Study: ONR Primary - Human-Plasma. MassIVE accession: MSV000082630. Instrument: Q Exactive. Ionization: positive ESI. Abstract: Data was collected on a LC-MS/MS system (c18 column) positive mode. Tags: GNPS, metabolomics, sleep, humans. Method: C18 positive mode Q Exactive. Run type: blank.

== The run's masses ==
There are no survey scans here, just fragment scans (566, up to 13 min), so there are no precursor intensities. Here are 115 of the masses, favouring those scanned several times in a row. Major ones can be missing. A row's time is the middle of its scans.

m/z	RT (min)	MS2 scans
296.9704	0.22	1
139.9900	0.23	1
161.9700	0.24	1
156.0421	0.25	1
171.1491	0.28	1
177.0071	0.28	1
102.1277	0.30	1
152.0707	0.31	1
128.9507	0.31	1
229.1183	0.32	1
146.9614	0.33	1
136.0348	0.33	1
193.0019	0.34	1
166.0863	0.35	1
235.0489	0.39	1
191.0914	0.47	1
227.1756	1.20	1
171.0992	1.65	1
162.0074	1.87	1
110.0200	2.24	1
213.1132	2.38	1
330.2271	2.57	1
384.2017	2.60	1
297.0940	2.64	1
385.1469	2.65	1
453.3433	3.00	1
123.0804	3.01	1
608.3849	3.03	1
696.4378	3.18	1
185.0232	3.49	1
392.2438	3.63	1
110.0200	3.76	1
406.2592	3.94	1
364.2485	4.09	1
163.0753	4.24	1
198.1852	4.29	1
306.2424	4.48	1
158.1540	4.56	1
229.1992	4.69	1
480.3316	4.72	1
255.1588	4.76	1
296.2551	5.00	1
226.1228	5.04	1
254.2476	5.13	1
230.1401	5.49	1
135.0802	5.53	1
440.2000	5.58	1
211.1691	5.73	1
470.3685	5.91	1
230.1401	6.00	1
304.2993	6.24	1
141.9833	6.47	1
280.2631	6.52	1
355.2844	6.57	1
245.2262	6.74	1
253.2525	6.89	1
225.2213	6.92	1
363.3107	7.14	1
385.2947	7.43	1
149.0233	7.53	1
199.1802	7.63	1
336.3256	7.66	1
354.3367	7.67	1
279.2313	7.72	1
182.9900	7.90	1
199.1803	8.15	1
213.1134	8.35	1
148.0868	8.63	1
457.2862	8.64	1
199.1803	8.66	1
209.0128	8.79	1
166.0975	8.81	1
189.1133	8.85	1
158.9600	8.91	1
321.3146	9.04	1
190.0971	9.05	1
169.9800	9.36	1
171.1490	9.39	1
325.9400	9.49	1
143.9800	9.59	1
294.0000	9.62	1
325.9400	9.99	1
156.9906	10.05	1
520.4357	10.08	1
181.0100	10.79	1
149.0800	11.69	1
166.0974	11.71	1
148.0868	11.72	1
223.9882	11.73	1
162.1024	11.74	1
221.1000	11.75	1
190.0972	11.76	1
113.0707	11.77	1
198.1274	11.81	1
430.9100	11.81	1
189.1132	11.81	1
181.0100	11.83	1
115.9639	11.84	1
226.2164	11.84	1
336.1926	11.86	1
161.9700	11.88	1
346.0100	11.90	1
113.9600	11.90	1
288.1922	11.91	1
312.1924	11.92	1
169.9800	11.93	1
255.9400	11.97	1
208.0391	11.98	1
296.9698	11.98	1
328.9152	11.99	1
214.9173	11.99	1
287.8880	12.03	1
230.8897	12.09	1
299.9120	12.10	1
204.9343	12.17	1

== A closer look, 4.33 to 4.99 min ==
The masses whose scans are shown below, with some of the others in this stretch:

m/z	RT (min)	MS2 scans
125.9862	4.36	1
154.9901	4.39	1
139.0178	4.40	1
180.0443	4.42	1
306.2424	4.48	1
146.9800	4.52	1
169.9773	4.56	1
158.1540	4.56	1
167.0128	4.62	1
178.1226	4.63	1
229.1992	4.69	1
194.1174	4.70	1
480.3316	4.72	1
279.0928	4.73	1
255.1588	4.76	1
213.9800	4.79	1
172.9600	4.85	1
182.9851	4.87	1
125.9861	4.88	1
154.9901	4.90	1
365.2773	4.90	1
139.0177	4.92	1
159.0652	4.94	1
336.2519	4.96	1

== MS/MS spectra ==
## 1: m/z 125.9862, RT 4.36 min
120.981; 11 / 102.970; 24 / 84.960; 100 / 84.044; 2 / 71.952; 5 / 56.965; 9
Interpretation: Likely calcium adduct ion: CaC3H4NO2+.

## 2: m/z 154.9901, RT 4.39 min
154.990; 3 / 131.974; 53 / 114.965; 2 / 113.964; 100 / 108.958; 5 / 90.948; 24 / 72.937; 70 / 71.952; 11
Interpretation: Likely inorganic or metal-containing ion.

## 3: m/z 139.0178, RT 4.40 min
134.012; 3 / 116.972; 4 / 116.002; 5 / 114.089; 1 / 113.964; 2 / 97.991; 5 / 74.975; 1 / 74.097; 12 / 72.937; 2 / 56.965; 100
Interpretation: Likely inorganic or metal-containing ion.

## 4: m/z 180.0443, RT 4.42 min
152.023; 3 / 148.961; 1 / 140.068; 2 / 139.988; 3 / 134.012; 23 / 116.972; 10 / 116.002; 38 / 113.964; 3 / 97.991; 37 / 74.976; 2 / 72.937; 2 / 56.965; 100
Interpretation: Likely calcium adduct ion: CaC6H10N3O+.

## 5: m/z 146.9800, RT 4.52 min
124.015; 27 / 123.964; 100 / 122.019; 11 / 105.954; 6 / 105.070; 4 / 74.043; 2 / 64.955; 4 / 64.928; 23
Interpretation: Likely inorganic or metal-containing ion. A better scan would help confirm this.

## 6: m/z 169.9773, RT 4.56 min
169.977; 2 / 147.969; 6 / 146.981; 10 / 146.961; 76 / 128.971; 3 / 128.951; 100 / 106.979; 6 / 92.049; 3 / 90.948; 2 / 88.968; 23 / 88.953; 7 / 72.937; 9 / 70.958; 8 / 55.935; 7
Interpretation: Likely inorganic or metal-containing ion.

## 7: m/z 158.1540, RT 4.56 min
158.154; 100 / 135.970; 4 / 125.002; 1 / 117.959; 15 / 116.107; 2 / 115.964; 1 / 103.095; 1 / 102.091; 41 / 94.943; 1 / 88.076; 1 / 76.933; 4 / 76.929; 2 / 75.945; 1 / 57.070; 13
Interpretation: Ion C9H20NO+, likely [M+H]+ of C9H19NO; structure open.
Peaks:
57.070: C4H9+
102.091: C5H12NO+ (loss of C4H8)
158.154: C9H20NO+ precursor

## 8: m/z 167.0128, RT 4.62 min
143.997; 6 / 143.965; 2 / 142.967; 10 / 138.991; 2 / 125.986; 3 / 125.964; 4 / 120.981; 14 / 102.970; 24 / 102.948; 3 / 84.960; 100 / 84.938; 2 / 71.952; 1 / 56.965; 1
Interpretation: Likely inorganic or metal-containing ion.

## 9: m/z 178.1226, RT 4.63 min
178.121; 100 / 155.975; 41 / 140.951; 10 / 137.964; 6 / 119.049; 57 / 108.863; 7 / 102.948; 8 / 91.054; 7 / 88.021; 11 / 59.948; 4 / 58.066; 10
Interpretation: The ion is C11H16NO+.

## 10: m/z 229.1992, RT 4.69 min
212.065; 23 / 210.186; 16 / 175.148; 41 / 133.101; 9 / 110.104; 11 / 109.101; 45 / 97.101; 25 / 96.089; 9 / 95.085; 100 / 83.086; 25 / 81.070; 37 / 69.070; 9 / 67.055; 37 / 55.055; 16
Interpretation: The ion is C13H26NO2+. The selected precursor is its M+1 isotope peak.

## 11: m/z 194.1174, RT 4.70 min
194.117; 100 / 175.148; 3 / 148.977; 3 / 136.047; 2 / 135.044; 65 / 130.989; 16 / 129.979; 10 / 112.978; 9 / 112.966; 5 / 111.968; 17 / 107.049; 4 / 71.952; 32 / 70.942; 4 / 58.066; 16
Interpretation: Ion C11H16NO2+, likely [M]+ of C11H16NO2; structure open.

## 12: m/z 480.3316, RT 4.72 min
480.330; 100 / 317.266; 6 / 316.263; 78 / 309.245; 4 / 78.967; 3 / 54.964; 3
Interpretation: Best ion formula, uncertain: C27H46NO6+. Class: Steroids and steroid derivatives.
Peaks:
316.263: C21H34NO+
480.330: C27H46NO6+ precursor

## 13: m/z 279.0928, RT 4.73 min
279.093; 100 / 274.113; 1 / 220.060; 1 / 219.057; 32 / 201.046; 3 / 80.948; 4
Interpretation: Best ion formula, uncertain: C18H16OP+.

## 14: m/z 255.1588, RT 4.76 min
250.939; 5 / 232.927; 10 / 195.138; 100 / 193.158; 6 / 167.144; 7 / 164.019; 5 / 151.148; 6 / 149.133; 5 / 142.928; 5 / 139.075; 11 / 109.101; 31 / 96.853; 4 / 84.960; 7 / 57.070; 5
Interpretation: Ion C14H23O4+, likely [M+H]+ of C14H22O4; structure open.
Peaks:
57.070: C4H9+
109.101: C8H13+
139.075: C8H11O2+
149.133: C11H17+
151.148: C11H19+
167.144: C11H19O+ (loss of C3H4O3)
193.158: C13H21O+ (loss of CH2O3)
195.138: C12H19O2+ (loss of C2H4O2)

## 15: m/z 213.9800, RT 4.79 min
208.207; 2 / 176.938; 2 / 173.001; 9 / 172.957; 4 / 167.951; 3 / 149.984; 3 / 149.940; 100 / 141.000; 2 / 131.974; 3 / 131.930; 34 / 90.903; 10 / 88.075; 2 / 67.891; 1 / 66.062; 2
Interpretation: Likely inorganic or metal-containing ion.

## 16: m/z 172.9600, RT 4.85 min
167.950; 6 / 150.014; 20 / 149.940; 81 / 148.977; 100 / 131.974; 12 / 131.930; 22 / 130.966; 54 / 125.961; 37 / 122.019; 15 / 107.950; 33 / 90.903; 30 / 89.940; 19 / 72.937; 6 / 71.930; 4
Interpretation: Likely inorganic or metal-containing ion.

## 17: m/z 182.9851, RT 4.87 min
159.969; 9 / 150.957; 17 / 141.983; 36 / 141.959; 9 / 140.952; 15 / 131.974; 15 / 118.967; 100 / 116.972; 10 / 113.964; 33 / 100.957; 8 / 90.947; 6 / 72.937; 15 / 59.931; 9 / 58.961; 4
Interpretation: Likely inorganic or metal-containing ion.

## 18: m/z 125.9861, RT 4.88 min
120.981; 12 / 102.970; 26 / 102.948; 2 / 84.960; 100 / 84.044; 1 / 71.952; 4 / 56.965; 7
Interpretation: Likely calcium adduct ion: CaC3H4NO2+.

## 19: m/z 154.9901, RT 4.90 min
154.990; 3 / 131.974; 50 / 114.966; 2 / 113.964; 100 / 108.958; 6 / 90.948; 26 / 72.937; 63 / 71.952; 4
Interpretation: Likely inorganic or metal-containing ion.

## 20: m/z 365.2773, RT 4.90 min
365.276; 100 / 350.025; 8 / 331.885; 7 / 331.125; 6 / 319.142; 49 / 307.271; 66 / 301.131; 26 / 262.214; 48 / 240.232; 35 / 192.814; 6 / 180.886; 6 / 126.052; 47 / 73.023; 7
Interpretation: Likely Lauramidopropyl betaine, CCCCCCCCCCCC(=O)NCCC[N+](C)(C)CC(=O)[O-] or a close isomer (C19H38N2O3, [M+Na]+). Class: Carboxylic acids and derivatives.
Peaks:
126.052: C4H9NNaO2+
240.232: C15H30NO+
262.214: C15H29NNaO+
307.271: C17H36N2NaO+ (loss of C2H2O2)
365.276: C19H38N2NaO3+ precursor

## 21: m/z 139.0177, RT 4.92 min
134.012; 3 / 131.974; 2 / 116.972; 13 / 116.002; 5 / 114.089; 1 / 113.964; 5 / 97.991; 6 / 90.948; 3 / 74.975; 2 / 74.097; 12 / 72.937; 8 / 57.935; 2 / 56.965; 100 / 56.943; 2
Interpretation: Likely inorganic or metal-containing ion.

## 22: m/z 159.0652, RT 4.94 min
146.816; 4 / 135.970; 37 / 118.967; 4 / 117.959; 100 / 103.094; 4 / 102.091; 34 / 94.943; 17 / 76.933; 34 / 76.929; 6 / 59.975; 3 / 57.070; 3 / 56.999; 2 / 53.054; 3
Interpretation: Likely inorganic or metal-containing ion.

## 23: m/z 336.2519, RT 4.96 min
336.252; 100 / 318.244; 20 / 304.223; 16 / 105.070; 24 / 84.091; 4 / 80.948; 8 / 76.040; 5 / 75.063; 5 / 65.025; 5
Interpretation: Best ion formula, uncertain: C20H34NO3+. A better scan would help confirm this.
Peaks:
65.025: C4H3N+•
76.040: C2H6NO2+
105.070: C8H9+
318.244: C20H32NO2+ (loss of H2O)
336.252: C20H34NO3+ precursor

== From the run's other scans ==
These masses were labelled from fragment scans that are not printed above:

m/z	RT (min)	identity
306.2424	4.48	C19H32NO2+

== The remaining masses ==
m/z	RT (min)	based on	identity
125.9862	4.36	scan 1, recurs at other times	probably a calcium adduct ion (perhaps background, or a peak's tail)
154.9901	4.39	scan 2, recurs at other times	probably an inorganic or metal-containing ion (perhaps background, or a peak's tail)
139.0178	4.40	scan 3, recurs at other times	probably an inorganic or metal-containing ion (perhaps background, or a peak's tail)
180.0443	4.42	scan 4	probably a calcium adduct ion
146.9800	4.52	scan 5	probably an inorganic or metal-containing ion
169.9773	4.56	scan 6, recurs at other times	probably an inorganic or metal-containing ion (perhaps background, or a peak's tail)
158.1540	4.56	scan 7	probably C9H19NO [M+H]+
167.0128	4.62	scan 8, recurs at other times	probably an inorganic or metal-containing ion (perhaps background, or a peak's tail)
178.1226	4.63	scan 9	probably C11H16NO+
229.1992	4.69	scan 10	perhaps an isotope peak of C13H26NO2+
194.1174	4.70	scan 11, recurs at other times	probably C11H16NO2 [M]+ (perhaps background, or a peak's tail)
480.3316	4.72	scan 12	tentatively C27H46NO6+
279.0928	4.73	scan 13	tentatively C18H16OP+
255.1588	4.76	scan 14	probably C14H22O4 [M+H]+
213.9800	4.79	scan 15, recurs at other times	probably an inorganic or metal-containing ion (perhaps background, or a peak's tail)
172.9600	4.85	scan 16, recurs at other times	probably an inorganic or metal-containing ion (perhaps background, or a peak's tail)
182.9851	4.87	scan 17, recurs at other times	probably an inorganic or metal-containing ion (perhaps background, or a peak's tail)
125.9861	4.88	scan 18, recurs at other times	probably a calcium adduct ion (perhaps background, or a peak's tail)
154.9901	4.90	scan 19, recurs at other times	probably an inorganic or metal-containing ion (perhaps background, or a peak's tail)
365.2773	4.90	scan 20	likely Lauramidopropyl betaine or an isomer, C19H38N2O3 [M+Na]+, usually a lab contaminant
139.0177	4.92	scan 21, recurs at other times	probably an inorganic or metal-containing ion (perhaps background, or a peak's tail)
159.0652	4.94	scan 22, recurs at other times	probably an inorganic or metal-containing ion (perhaps background, or a peak's tail)
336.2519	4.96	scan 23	tentatively C20H34NO3+